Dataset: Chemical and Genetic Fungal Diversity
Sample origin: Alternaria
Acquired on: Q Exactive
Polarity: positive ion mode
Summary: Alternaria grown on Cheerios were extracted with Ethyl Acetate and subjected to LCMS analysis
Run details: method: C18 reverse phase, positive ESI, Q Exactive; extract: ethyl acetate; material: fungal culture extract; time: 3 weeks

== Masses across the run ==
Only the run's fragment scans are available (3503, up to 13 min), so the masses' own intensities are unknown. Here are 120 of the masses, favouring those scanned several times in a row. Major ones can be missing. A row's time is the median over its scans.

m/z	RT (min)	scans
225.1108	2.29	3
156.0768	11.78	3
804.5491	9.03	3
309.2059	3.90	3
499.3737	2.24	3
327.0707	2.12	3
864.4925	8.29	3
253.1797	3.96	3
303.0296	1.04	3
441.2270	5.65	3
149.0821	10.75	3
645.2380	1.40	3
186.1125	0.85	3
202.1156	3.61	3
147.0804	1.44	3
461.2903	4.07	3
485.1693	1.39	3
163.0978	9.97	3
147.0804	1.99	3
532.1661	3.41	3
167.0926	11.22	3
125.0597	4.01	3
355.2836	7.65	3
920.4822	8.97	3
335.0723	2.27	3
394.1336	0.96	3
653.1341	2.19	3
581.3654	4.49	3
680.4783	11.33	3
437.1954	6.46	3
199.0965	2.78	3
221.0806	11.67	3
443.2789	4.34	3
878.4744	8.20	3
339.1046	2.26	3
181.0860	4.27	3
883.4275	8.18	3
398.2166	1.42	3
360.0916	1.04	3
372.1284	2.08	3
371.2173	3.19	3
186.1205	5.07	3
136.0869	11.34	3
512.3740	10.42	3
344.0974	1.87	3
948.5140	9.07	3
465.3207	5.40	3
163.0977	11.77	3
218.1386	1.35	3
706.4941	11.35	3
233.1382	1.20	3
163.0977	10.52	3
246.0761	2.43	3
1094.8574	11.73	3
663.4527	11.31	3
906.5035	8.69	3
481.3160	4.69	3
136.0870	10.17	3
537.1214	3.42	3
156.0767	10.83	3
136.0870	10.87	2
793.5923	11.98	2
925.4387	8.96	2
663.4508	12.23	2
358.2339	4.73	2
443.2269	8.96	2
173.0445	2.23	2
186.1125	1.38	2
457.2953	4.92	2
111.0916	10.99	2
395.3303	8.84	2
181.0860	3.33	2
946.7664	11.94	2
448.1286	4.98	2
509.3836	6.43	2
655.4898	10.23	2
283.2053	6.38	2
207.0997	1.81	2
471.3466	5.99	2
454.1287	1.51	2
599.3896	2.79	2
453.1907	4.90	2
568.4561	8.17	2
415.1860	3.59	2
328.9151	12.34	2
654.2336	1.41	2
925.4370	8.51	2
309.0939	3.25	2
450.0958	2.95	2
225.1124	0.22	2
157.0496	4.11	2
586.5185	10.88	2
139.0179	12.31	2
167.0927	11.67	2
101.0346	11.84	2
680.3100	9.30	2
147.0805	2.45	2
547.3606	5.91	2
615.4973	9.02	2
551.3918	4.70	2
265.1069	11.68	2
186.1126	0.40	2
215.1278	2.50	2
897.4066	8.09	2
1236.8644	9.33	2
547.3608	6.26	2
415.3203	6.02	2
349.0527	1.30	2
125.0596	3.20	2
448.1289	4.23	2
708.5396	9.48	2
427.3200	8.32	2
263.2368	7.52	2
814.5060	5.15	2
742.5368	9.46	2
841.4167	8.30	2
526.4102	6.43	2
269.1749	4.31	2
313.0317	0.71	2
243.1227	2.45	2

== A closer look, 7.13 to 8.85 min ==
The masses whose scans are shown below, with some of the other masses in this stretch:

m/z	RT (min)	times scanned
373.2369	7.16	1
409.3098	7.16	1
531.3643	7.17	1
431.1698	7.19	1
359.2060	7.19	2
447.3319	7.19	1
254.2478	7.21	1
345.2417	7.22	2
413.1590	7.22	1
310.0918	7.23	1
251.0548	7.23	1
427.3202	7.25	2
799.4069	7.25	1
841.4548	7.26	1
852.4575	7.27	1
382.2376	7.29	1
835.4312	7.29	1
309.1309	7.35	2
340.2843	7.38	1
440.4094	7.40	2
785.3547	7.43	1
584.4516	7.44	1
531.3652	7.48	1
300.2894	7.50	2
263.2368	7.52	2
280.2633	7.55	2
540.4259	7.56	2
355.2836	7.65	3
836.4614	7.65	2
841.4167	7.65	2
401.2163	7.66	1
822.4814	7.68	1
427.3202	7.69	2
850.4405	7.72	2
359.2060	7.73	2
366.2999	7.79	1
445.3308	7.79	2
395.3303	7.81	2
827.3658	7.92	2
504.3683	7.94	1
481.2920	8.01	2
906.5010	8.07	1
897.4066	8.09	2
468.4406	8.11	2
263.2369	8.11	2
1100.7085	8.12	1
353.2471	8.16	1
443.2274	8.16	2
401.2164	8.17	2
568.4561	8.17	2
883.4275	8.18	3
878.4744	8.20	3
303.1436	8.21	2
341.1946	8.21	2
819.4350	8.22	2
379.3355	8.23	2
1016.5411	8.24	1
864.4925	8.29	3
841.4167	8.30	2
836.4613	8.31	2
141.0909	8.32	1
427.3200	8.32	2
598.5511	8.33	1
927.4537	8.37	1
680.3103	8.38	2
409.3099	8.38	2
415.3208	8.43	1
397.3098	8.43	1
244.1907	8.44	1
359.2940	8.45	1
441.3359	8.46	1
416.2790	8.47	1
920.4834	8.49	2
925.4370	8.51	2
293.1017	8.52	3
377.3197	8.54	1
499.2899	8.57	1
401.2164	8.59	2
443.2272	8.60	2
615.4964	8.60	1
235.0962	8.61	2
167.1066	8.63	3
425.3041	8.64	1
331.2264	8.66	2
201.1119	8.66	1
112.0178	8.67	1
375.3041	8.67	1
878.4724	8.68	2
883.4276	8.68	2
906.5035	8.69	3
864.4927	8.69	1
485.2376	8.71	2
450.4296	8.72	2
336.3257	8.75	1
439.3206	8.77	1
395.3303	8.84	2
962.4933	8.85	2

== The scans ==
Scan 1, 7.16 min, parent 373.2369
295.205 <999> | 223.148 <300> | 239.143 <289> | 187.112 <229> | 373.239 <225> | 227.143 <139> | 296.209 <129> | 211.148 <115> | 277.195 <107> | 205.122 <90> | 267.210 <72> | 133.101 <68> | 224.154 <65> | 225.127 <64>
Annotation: Ion formula C23H33O4+; adduct and structure open.
Peak assignments: 373.239: precursor | 295.205: C21H27O+ (loss of C2H6O3) | 277.195: C21H25+ | 267.210: C20H27+ (loss of C3H6O4) | 239.143: C17H19O+ (loss of C6H14O3) | 227.143: C16H19O+ (loss of C7H14O3) | 225.127: C16H17O+ (loss of C7H16O3) | 223.148: C17H19+ (loss of C6H14O4) | 211.148: C16H19+ (loss of C7H14O4) | 205.122: C13H17O2+ (loss of C10H16O2) | 187.112: C13H15O+ (loss of C10H18O3) | 133.101: C10H13+

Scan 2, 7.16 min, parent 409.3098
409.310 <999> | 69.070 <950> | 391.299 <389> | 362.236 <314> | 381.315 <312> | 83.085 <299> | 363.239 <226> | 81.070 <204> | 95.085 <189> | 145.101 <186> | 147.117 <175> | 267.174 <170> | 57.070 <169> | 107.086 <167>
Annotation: Best ion formula, uncertain: C28H41O2+.
Peak assignments: 409.310: precursor | 391.299: C28H39O+ (loss of H2O) | 381.315: C27H41O+ (loss of CO) | 267.174: C19H23O+ (loss of C9H18O) | 147.117: C11H15+ | 145.101: C11H13+ | 107.086: C8H11+ | 95.085: C7H11+ | 83.085: C6H11+ | 81.070: C6H9+ | 69.070: C5H9+ | 57.070: C4H9+

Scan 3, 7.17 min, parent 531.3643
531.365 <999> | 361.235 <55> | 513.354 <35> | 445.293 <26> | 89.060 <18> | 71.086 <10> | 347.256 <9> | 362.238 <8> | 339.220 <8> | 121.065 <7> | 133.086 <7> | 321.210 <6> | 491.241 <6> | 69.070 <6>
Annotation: C30H52NaO6+; most likely C30H52O6 as [M+Na]+. No structure assigned. Likely class: Prenol lipids.
Peak assignments: 531.365: precursor | 513.354: C30H50NaO5+ (loss of H2O) | 445.293: C25H42NaO5+ (loss of C5H10O) | 361.235: C20H34NaO4+ (loss of C10H18O2) | 347.256: C20H36NaO3+ (loss of C10H16O3) | 121.065: C8H9O+ | 71.086: C5H11+ | 69.070: C5H9+

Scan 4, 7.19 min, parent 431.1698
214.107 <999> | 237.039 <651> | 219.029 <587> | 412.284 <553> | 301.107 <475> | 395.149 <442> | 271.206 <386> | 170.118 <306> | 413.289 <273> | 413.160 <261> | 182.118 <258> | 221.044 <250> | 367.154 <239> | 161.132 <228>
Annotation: Best ion formula, uncertain: C23H27O8+.
Peak assignments: 413.160: C23H25O7+ (loss of H2O) | 395.149: C23H23O6+ (loss of 2 H2O) | 367.154: C22H23O5+ (loss of CH2O2 + H2O) | 301.107: C17H17O5+ (loss of C6H10O3) | 237.039: C11H9O6+ (loss of C12H18O2) | 221.044: C11H9O5+ | 219.029: C11H7O5+ | 161.132: C12H17+

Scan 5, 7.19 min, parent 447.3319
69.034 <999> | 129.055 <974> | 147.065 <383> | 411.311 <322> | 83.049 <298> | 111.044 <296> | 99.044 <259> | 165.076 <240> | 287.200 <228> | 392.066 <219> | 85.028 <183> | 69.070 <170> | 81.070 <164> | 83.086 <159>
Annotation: C24H47O7+; most likely C24H46O7 as [M+H]+. No structure assigned. Likely class: Fatty Acyls.
Peak assignments: 411.311: C24H43O5+ (loss of 2 H2O) | 165.076: C6H13O5+ | 147.065: C6H11O4+ | 129.055: C6H9O3+ | 111.044: C6H7O2+ | 99.044: C5H7O2+ | 85.028: C4H5O2+ | 83.086: C6H11+ | 83.049: C5H7O+ | 81.070: C6H9+ | 69.070: C5H9+ | 69.034: C4H5O+

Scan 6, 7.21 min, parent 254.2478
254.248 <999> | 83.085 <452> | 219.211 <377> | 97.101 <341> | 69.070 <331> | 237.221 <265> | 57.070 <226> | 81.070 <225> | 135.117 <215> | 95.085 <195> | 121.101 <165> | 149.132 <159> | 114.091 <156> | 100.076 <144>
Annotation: C16H32NO+; most likely C16H31NO as [M+H]+. No structure assigned. Likely class: Fatty Acyls.
Peak assignments: 254.248: precursor | 237.221: C16H29O+ (loss of NH3) | 219.211: C16H27+ (loss of H2O + NH3) | 135.117: C10H15+ | 114.091: C6H12NO+ (loss of C10H20) | 100.076: C5H10NO+ (loss of C11H22) | 97.101: C7H13+ (loss of C9H19NO) | 95.085: C7H11+ (loss of C9H21NO) | 83.085: C6H11+ (loss of C10H21NO) | 81.070: C6H9+ (loss of C10H23NO) | 69.070: C5H9+ (loss of C11H23NO) | 57.070: C4H9+ (loss of C12H23NO)

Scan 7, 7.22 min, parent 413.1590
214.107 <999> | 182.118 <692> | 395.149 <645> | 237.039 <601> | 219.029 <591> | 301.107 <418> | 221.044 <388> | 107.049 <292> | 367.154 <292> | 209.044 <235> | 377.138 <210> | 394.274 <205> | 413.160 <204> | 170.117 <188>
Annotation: Ion formula C23H25O7+; adduct and structure open.
Peak assignments: 413.160: precursor | 395.149: C23H23O6+ (loss of H2O) | 377.138: C23H21O5+ (loss of 2 H2O) | 367.154: C22H23O5+ (loss of CH2O2) | 301.107: C17H17O5+ (loss of C6H8O2) | 237.039: C11H9O6+ (loss of C12H16O) | 221.044: C11H9O5+ (loss of C12H16O2) | 219.029: C11H7O5+ (loss of C12H18O2) | 209.044: C10H9O5+ | 107.049: C7H7O+

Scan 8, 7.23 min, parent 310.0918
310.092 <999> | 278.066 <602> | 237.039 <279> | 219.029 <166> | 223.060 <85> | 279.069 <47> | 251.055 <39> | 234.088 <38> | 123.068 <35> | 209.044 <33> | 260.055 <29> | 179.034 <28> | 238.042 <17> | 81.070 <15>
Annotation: Candidate ion formulas, none certain: C14H16NO7+ 0.81. If C14H16NO7+: assigned product ions: 278.066 C13H12NO6+, 260.055 C13H10NO5+, 251.055 C12H11O6+, 237.039 C11H9O6+, 223.060 C11H11O5+, 219.029 C11H7O5+, 209.044 C10H9O5+, 179.034 C9H7O4+. Mass differences fit CH4O to 278.066, C3H9NO2 to 219.029.

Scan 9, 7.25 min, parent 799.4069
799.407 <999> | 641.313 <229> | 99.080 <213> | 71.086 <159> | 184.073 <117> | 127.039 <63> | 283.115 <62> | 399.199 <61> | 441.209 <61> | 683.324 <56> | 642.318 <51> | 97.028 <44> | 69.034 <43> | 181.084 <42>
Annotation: By mass alone: 127.039 C6H7O3+, 99.080 C6H11O+, 97.028 C5H5O2+, 71.086 C5H11+, 69.034 C4H5O+.

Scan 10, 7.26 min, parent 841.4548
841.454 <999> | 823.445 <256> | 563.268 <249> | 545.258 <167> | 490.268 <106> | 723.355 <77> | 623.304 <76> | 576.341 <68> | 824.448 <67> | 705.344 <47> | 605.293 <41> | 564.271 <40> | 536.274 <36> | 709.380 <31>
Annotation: Mass differences fit H2O to 823.445.

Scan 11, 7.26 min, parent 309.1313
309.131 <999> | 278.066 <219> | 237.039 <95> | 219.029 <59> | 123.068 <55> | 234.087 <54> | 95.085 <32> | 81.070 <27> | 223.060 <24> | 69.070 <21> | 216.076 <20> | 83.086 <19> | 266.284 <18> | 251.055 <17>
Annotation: Best ion formula, uncertain: C14H22NaO6+. A better scan would help confirm this.

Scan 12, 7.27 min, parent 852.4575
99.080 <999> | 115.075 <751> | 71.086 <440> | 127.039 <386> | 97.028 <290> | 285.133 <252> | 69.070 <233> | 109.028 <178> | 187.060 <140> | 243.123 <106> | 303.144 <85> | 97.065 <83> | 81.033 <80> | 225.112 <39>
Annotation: Best ion formula, uncertain: C40H70NO18+. Another ion of the same compound would help confirm this.
Peak assignments: 303.144: C14H23O7+ | 285.133: C14H21O6+ | 243.123: C12H19O5+ | 187.060: C8H11O5+ | 127.039: C6H7O3+ | 115.075: C6H11O2+ | 109.028: C6H5O2+ | 99.080: C6H11O+ | 97.065: C6H9O+ | 97.028: C5H5O2+ | 81.033: C5H5O+ | 71.086: C5H11+ | 69.070: C5H9+

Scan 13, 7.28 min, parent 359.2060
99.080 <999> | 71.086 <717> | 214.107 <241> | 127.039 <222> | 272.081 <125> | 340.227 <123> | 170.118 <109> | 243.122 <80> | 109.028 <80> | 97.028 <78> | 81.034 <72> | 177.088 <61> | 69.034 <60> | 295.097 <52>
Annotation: Ion formula C18H31O7+; adduct and structure open. A better scan would help confirm this.
Peak assignments: 243.122: C12H19O5+ (loss of C6H12O2) | 127.039: C6H7O3+ | 109.028: C6H5O2+ | 99.080: C6H11O+ | 97.028: C5H5O2+ | 81.034: C5H5O+ | 71.086: C5H11+ | 69.034: C4H5O+

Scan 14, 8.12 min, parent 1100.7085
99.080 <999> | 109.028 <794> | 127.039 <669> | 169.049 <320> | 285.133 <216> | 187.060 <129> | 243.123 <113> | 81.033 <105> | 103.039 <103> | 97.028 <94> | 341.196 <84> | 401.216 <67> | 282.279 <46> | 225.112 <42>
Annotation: By mass alone: 169.049 C8H9O4+, 127.039 C6H7O3+, 109.028 C6H5O2+, 103.039 C4H7O3+, 99.080 C6H11O+, 97.028 C5H5O2+, 81.033 C5H5O+.

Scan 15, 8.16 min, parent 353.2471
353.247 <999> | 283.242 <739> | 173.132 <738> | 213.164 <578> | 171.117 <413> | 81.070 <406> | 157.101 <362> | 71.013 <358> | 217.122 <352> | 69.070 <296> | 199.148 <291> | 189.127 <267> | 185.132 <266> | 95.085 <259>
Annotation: Ion formula C24H33O2+; adduct and structure open.
Peak assignments: 353.247: precursor | 283.242: C21H31+ (loss of C3H2O2) | 217.122: C14H17O2+ (loss of C10H16) | 213.164: C16H21+ (loss of C8H12O2) | 199.148: C15H19+ (loss of C9H14O2) | 189.127: C13H17O+ (loss of C11H16O) | 185.132: C14H17+ (loss of C10H16O2) | 173.132: C13H17+ (loss of C11H16O2) | 171.117: C13H15+ (loss of C11H18O2) | 157.101: C12H13+ (loss of C12H20O2) | 95.085: C7H11+ | 81.070: C6H9+ | 71.013: C3H3O2+ | 69.070: C5H9+

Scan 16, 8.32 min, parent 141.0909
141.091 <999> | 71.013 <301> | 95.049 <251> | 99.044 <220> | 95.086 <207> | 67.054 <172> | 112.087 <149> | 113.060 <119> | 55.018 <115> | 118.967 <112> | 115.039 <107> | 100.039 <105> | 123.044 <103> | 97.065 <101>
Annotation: C8H13O2+; most likely C8H12O2 as [M+H]+. No structure assigned.
Possible structures for C8H12O2 [M+H]+ (probability): 2,2-diethylcyclobutane-1,3-dione, CCC1(CC)C(=O)CC1=O 0.18 | oct-1-ene-1,3-dione, CCCCCC(=O)C=C=O 0.03 | none of these 0.79
Peak assignments: 141.091: precursor | 113.060: C6H9O2+ (loss of C2H4) | 99.044: C5H7O2+ (loss of C3H6) | 97.065: C6H9O+ (loss of C2H4O) | 95.086: C7H11+ (loss of CH2O2) | 95.049: C6H7O+ (loss of C2H6O) | 71.013: C3H3O2+ (loss of C5H10) | 67.054: C5H7+ (loss of C3H6O2) | 55.018: C3H3O+ (loss of C5H10O)

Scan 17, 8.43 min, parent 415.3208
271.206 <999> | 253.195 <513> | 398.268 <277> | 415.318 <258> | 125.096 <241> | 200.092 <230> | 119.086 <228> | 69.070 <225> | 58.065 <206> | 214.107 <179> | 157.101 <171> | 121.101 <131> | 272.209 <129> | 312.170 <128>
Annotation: [M+H]+ of C27H42O3; best candidate, uncertain: diosgenin, CC1CCC2(OC1)OC1CC3C4CC=C5CC(O)CCC5(C)C4CCC3(C)C1C2C.
Possible structures for C27H42O3 [M+H]+ (probability): diosgenin, CC1CCC2(OC1)OC1CC3C4CC=C5CC(O)CCC5(C)C4CCC3(C)C1C2C 0.53 | CC1CCC2(OC1)OC1CC3C4CC(O)C5CC=CCC5(C)C4CCC3(C)C1C2C 0.05 | Pseudodiosgenin, CC1=C(CCC(C)CO)OC2CC3C4CC=C5CC(O)CCC5(C)C4CCC3(C)C12 0.04 | none of these 0.38
Peak assignments: 415.318: precursor | 271.206: C19H27O+ (loss of C8H16O2) | 253.195: C19H25+ (loss of C8H18O3) | 157.101: C12H13+ | 125.096: C8H13O+ | 119.086: C9H11+ | 69.070: C5H9+

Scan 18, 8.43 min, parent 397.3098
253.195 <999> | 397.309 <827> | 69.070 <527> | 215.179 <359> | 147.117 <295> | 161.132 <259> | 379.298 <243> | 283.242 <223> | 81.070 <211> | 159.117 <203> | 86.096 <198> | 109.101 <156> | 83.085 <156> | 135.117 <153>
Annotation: Elutes with scan 17, and together they fit one molecule, C27H42O3, as [M+H]+ there and [M+H-H2O]+ here. So this ion is probably C27H41O2+.
Peak assignments: 397.309: precursor | 283.242: C21H31+ (loss of C6H10O2) | 253.195: C19H25+ (loss of C8H16O2) | 215.179: C16H23+ (loss of C11H18O2) | 161.132: C12H17+ | 159.117: C12H15+ | 147.117: C11H15+ | 135.117: C10H15+ | 109.101: C8H13+ | 83.085: C6H11+ | 81.070: C6H9+ | 69.070: C5H9+

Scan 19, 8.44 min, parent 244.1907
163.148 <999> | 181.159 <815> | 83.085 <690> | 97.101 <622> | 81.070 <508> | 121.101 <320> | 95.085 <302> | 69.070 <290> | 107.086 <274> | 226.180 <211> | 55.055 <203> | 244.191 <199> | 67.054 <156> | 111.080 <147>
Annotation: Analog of Brassylic acid (O=C(O)CCCCCCCCCCCC(=O)O); mass difference -0.9840, +HN -O. Formula C13H25NO3, [M+H]+. Probably O replaced by NH (such as acid to amide); the site is not known. The formula is firmer than the structure.
Peak assignments: 244.191: precursor | 226.180: C13H24NO2+ (loss of H2O) | 181.159: C12H21O+ (loss of CH5NO2) | 163.148: C12H19+ | 111.080: C7H11O+ (loss of C6H15NO2) | 107.086: C8H11+ | 97.101: C7H13+ (loss of C6H13NO3) | 95.085: C7H11+ (loss of C6H15NO3) | 83.085: C6H11+ (loss of C7H15NO3) | 81.070: C6H9+ (loss of C7H17NO3) | 69.070: C5H9+ (loss of C8H17NO3) | 67.054: C5H7+ (loss of C8H19NO3) | 55.055: C4H7+ (loss of C9H19NO3)

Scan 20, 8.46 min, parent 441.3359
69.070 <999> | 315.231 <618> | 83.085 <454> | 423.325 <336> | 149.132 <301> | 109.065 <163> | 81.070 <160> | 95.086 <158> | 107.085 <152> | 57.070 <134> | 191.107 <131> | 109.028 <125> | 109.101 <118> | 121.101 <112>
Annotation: Ion formula C29H45O3+; adduct and structure open.
Peak assignments: 423.325: C29H43O2+ (loss of H2O) | 315.231: C21H31O2+ (loss of C8H14O) | 191.107: C12H15O2+ | 149.132: C11H17+ | 109.101: C8H13+ | 109.065: C7H9O+ | 109.028: C6H5O2+ | 107.085: C8H11+ | 95.086: C7H11+ | 83.085: C6H11+ | 81.070: C6H9+ | 69.070: C5H9+ | 57.070: C4H9+

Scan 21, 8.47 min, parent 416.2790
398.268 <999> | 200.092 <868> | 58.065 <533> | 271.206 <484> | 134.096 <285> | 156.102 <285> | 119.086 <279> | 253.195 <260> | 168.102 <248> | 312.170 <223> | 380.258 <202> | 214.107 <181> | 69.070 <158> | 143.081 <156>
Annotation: C25H38NO4+; most likely C25H37NO4 as [M+H]+. No structure assigned.
Possible structures for C25H37NO4 [M+H]+ (probability): CC1CC(C)C2C(C=CC(C3(C)OC3C)C2C(=O)C2=C(O)C(C(C)C)N(C)C2=O)C1 0.34 | none of these 0.66
Peak assignments: 398.268: C25H36NO3+ (loss of H2O) | 380.258: C25H34NO2+ (loss of 2 H2O) | 271.206: C19H27O+ (loss of C6H11NO3) | 253.195: C19H25+ (loss of C6H13NO4) | 214.107: C10H16NO4+ | 200.092: C9H14NO4+ | 168.102: C9H14NO2+ | 156.102: C8H14NO2+ | 134.096: C9H12N+ | 119.086: C9H11+ | 69.070: C5H9+ | 58.065: C3H8N+

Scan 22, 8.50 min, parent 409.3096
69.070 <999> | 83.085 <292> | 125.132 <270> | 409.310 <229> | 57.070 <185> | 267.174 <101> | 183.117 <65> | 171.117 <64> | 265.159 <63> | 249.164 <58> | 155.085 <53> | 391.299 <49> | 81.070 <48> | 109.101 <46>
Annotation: Ion formula C28H41O2+; adduct and structure open.
Possible structures for C28H40O2 [M+H]+ (probability): Tricholimbrin C, Cc1c2c(cc3c1CCC1(C)C3C(=O)CC1C(C)C=CC(C)C(C)C)CCC(O)C2 0.08 | Citreoanthrasteroide A, Cc1c2c(cc3c1C(=O)CC1(C)C3CCC1C(C)C=CC(C)C(C)C)CCC(O)C2 0.03 | none of these 0.89
Peak assignments: 409.310: precursor | 391.299: C28H39O+ (loss of H2O) | 267.174: C19H23O+ (loss of C9H18O) | 265.159: C19H21O+ (loss of C9H20O) | 249.164: C19H21+ (loss of C9H20O2) | 183.117: C14H15+ | 171.117: C13H15+ | 155.085: C12H11+ | 125.132: C9H17+ | 109.101: C8H13+ | 83.085: C6H11+ | 81.070: C6H9+ | 69.070: C5H9+ | 57.070: C4H9+

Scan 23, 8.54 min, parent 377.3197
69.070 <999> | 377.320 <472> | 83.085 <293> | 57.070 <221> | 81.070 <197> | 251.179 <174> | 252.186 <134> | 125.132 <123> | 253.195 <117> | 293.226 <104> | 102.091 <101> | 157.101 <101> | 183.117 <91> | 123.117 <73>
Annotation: Ion formula C28H41+; adduct and structure open. Likely class: Steroids and steroid derivatives.
Peak assignments: 377.320: precursor | 293.226: C22H29+ (loss of C6H12) | 253.195: C19H25+ (loss of C9H16) | 252.186: C19H24+• | 251.179: C19H23+ (loss of C9H18) | 183.117: C14H15+ (loss of C14H26) | 157.101: C12H13+ | 125.132: C9H17+ | 123.117: C9H15+ | 83.085: C6H11+ | 81.070: C6H9+ | 69.070: C5H9+ | 57.070: C4H9+

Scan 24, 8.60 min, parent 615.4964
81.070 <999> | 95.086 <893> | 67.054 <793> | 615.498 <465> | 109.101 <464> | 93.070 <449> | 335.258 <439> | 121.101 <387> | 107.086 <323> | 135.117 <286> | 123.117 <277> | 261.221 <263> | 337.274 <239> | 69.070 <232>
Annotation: C39H67O5+; most likely C39H66O5 as [M+H]+. No structure assigned. Likely class: Glycerolipids.
Peak assignments: 615.498: precursor | 337.274: C21H37O3+ | 335.258: C21H35O3+ | 261.221: C18H29O+ | 135.117: C10H15+ | 123.117: C9H15+ | 109.101: C8H13+ | 107.086: C8H11+ | 95.086: C7H11+ | 93.070: C7H9+ | 81.070: C6H9+ | 69.070: C5H9+ | 67.054: C5H7+

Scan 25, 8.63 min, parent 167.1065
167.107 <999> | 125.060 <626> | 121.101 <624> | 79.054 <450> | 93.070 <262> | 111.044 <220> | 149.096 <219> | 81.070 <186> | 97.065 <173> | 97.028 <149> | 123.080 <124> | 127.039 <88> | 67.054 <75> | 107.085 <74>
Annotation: Ion formula C10H15O2+; adduct and structure open.
Peak assignments: 167.107: precursor | 149.096: C10H13O+ (loss of H2O) | 125.060: C7H9O2+ (loss of C3H6) | 123.080: C8H11O+ (loss of C2H4O) | 111.044: C6H7O2+ (loss of C4H8) | 107.085: C8H11+ (loss of C2H4O2) | 97.065: C6H9O+ (loss of C4H6O) | 97.028: C5H5O2+ (loss of C5H10) | 93.070: C7H9+ (loss of C3H6O2) | 81.070: C6H9+ (loss of C4H6O2) | 79.054: C6H7+ (loss of C4H8O2) | 67.054: C5H7+ (loss of C5H8O2)

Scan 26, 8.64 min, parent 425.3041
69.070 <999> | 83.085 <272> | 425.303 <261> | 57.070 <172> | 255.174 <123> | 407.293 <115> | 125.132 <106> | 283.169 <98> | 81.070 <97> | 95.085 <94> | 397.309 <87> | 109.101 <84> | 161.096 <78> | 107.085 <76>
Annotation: Ion formula C28H41O3+; adduct and structure open.
Peak assignments: 425.303: precursor | 407.293: C28H39O2+ (loss of H2O) | 397.309: C27H41O2+ (loss of CO) | 283.169: C19H23O2+ (loss of C9H18O) | 255.174: C18H23O+ (loss of C10H18O2) | 161.096: C11H13O+ | 125.132: C9H17+ | 109.101: C8H13+ | 107.085: C8H11+ | 95.085: C7H11+ | 83.085: C6H11+ | 81.070: C6H9+ | 69.070: C5H9+ | 57.070: C4H9+

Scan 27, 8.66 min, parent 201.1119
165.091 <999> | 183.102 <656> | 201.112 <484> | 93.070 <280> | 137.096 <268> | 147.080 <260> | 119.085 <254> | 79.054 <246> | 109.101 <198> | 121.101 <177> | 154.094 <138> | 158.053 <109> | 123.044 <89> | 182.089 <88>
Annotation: Ion formula C10H17O4+; adduct and structure open.
Peak assignments: 201.112: precursor | 183.102: C10H15O3+ (loss of H2O) | 165.091: C10H13O2+ (loss of 2 H2O) | 147.080: C10H11O+ (loss of 3 H2O) | 137.096: C9H13O+ (loss of CH2O2 + H2O) | 123.044: C7H7O2+ | 119.085: C9H11+ | 109.101: C8H13+ (loss of C2H4O4) | 93.070: C7H9+ (loss of C3H8O4) | 79.054: C6H7+ (loss of C4H10O4)

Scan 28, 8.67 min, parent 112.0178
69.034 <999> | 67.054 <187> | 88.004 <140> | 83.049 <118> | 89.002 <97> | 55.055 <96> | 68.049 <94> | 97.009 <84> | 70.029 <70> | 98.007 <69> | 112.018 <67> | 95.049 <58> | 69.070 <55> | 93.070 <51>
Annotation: Unknown.

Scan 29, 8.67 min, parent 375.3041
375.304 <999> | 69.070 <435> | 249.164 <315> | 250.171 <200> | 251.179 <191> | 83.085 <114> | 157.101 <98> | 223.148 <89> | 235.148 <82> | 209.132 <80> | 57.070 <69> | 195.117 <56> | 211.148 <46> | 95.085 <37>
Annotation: Ion formula C28H39+; adduct and structure open.
Peak assignments: 375.304: precursor | 251.179: C19H23+ (loss of C9H16) | 250.171: C19H22+• | 249.164: C19H21+ (loss of C9H18) | 235.148: C18H19+ (loss of C10H20) | 223.148: C17H19+ (loss of C11H20) | 211.148: C16H19+ (loss of C12H20) | 209.132: C16H17+ (loss of C12H22) | 195.117: C15H15+ (loss of C13H24) | 157.101: C12H13+ | 95.085: C7H11+ | 83.085: C6H11+ | 69.070: C5H9+ | 57.070: C4H9+

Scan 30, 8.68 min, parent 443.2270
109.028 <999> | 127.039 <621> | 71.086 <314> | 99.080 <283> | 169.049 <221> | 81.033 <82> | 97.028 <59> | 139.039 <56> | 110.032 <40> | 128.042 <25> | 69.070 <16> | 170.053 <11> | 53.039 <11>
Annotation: Ion formula C22H35O9+; adduct and structure open.
Peak assignments: 169.049: C8H9O4+ | 139.039: C7H7O3+ | 127.039: C6H7O3+ | 109.028: C6H5O2+ | 99.080: C6H11O+ | 97.028: C5H5O2+ | 81.033: C5H5O+ | 71.086: C5H11+

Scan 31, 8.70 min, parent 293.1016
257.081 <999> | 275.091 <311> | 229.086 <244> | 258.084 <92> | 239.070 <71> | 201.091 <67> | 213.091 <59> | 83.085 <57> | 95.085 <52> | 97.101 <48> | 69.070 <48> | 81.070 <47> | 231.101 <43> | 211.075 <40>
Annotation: C15H16O6, [M+H]+: Altenuene or an isomer (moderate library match). COc1cc(O)c2c(c1)C1=CC(O)C(O)CC1(C)OC2=O. Class: Organoheterocyclic compounds > Benzopyrans.
Peak assignments: 275.091: C15H15O5+ (loss of H2O) | 257.081: C15H13O4+ (loss of 2 H2O) | 239.070: C15H11O3+ (loss of 3 H2O) | 231.101: C14H15O3+ (loss of CH2O3) | 229.086: C14H13O3+ (loss of CH2O2 + H2O) | 213.091: C14H13O2+ (loss of CH4O4) | 211.075: C14H11O2+ | 201.091: C13H13O2+ (loss of C2H4O4)

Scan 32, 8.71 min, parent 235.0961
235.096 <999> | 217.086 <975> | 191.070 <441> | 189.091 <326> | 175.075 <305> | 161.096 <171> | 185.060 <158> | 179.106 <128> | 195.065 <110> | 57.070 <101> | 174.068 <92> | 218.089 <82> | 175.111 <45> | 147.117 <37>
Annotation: C13H15O4+; most likely C13H14O4 as [M+H]+. No structure assigned.
Peak assignments: 235.096: precursor | 217.086: C13H13O3+ (loss of H2O) | 195.065: C10H11O4+ (loss of C3H4) | 191.070: C11H11O3+ (loss of C2H4O) | 189.091: C12H13O2+ (loss of CH2O2) | 185.060: C12H9O2+ | 179.106: C11H15O2+ (loss of C2O2) | 175.075: C11H11O2+ (loss of C2H4O2) | 161.096: C11H13O+ (loss of C2H2O3) | 57.070: C4H9+ (loss of C9H6O4)

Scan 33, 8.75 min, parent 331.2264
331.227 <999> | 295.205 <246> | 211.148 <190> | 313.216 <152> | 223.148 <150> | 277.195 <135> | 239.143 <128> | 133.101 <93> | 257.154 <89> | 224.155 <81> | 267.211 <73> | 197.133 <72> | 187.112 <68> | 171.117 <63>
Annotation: C21H31O3+; most likely C21H30O3 as [M+H]+. No structure assigned.
Peak assignments: 331.227: precursor | 313.216: C21H29O2+ (loss of H2O) | 295.205: C21H27O+ (loss of 2 H2O) | 277.195: C21H25+ (loss of 3 H2O) | 267.211: C20H27+ (loss of CH2O2 + H2O) | 257.154: C17H21O2+ (loss of C4H10O) | 224.155: C17H20+• | 211.148: C16H19+ (loss of C5H12O3) | 197.133: C15H17+ (loss of C6H14O3) | 187.112: C13H15O+ (loss of C8H16O2) | 171.117: C13H15+ (loss of C8H16O3) | 133.101: C10H13+ (loss of C11H18O3)

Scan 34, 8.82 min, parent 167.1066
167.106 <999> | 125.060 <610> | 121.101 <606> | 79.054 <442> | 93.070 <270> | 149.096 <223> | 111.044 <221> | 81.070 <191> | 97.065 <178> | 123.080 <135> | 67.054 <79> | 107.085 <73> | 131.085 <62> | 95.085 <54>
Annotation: C10H15O2+; most likely C10H14O2 as [M+H]+. No structure assigned.
Peak assignments: 167.106: precursor | 149.096: C10H13O+ (loss of H2O) | 131.085: C10H11+ (loss of 2 H2O) | 125.060: C7H9O2+ (loss of C3H6) | 123.080: C8H11O+ (loss of C2H4O) | 111.044: C6H7O2+ (loss of C4H8) | 107.085: C8H11+ (loss of C2H4O2) | 97.065: C6H9O+ (loss of C4H6O) | 95.085: C7H11+ (loss of C3H4O2) | 93.070: C7H9+ (loss of C3H6O2) | 81.070: C6H9+ (loss of C4H6O2) | 79.054: C6H7+ (loss of C4H8O2) | 67.054: C5H7+ (loss of C5H8O2)

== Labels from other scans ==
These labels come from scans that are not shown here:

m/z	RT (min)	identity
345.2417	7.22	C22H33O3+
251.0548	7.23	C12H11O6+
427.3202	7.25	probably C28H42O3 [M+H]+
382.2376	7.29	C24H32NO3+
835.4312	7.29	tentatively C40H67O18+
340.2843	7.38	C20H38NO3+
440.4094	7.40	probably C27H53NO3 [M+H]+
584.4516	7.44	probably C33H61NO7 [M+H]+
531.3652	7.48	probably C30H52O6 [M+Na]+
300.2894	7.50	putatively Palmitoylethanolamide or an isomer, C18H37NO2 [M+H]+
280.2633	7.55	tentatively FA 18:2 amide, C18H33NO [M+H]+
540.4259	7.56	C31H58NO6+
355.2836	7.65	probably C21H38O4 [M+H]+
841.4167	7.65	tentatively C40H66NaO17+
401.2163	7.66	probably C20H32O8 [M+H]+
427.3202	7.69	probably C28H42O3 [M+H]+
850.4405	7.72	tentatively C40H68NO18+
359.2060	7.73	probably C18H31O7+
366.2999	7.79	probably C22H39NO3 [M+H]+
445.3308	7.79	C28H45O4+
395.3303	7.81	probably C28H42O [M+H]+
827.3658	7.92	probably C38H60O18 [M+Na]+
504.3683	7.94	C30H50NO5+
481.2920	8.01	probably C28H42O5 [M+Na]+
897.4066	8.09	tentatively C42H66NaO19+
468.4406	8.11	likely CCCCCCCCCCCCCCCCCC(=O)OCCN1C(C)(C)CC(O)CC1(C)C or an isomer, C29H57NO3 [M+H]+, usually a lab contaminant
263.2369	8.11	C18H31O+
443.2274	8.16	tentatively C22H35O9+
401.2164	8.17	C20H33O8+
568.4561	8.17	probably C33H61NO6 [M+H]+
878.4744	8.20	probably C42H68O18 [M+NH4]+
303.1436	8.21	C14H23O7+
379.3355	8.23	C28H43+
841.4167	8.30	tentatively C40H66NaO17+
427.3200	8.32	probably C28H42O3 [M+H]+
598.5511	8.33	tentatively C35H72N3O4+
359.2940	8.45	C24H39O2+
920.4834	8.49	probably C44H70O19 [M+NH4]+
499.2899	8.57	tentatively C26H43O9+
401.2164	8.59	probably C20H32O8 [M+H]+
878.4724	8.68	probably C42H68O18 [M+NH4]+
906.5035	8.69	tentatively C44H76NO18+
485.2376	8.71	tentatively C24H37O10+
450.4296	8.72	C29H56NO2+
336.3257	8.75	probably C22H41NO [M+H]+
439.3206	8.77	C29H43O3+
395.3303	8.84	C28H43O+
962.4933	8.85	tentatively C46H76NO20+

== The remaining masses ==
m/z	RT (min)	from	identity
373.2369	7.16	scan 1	C23H33O4+
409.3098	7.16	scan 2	tentatively C28H41O2+
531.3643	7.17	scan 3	probably C30H52O6 [M+Na]+
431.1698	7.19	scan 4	tentatively C23H27O8+
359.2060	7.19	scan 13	probably C18H31O7+
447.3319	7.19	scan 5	probably C24H46O7 [M+H]+
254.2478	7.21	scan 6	probably C16H31NO [M+H]+
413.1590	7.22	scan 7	C23H25O7+
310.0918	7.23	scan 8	unlabelled
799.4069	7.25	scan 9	unlabelled
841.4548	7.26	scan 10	unlabelled
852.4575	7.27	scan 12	tentatively C40H70NO18+
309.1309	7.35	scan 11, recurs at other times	tentatively C14H22NaO6+ (perhaps background, or a peak's tail)
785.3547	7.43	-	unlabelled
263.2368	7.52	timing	probably [M+H-NH3]+ of the molecule that gives 280.2633 (tentatively FA 18:2 amide)
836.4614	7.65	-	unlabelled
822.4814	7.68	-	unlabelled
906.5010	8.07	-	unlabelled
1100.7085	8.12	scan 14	unlabelled
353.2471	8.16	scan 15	C24H33O2+
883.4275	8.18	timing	probably [M+Na]+ of the molecule that gives 878.4744 (C42H68O18)
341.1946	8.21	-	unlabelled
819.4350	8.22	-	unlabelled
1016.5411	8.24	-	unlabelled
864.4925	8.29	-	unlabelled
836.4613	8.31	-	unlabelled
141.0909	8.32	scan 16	probably C8H12O2 [M+H]+
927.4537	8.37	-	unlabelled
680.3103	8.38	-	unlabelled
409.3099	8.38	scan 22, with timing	probably [M+H-H2O]+ of the molecule that gives 427.3200 (C28H42O3)
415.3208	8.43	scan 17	tentatively diosgenin, C27H42O3 [M+H]+
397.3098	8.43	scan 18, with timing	probably [M+H-H2O]+ of the molecule that gives 415.3208 (tentatively diosgenin)
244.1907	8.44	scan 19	probably C13H25NO3 [M+H]+
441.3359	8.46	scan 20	C29H45O3+
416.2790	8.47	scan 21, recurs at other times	probably C25H37NO4 [M+H]+ (perhaps background, or a peak's tail)
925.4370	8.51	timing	probably [M+Na]+ of the molecule that gives 920.4834 (C44H70O19)
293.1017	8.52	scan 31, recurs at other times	tentatively Altenuene or an isomer, C15H16O6 [M+H]+ (perhaps background, or a peak's tail)
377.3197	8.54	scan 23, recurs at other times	C28H41+ (perhaps background, or a peak's tail)
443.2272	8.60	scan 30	C22H35O9+
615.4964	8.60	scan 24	probably C39H66O5 [M+H]+
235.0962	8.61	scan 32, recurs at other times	probably C13H14O4 [M+H]+ (perhaps background, or a peak's tail)
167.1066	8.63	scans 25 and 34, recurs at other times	probably C10H14O2 [M+H]+ (perhaps background, or a peak's tail)
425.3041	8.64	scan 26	C28H41O3+
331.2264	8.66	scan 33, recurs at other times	probably C21H30O3 [M+H]+ (perhaps background, or a peak's tail)
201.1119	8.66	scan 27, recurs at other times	C10H17O4+ (perhaps background, or a peak's tail)
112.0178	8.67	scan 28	unlabelled
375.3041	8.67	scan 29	C28H39+
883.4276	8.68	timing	probably [M+Na]+ of the molecule that gives 878.4724 (C42H68O18)
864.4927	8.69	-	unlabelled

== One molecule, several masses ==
- At 7.55 min, 2 masses probably come from one molecule, tentatively FA 18:2 amide (C18H33NO): 280.2633 [M+H]+ and 263.2368 [M+H-NH3]+.
- At 8.20 min, 2 masses probably come from one molecule, C42H68O18: 878.4744 [M+NH4]+ and 883.4275 [M+Na]+.
- At 8.32 min, 2 masses probably come from one molecule, C28H42O3: 427.3200 [M+H]+ and 409.3099 [M+H-H2O]+.
- At 8.43 min, 2 masses probably come from one molecule, tentatively diosgenin (C27H42O3): 415.3208 [M+H]+ and 397.3098 [M+H-H2O]+.
- At 8.49 min, 2 masses probably come from one molecule, C44H70O19: 920.4834 [M+NH4]+ and 925.4370 [M+Na]+.
- At 8.68 min, 2 masses probably come from one molecule, C42H68O18: 878.4724 [M+NH4]+ and 883.4276 [M+Na]+.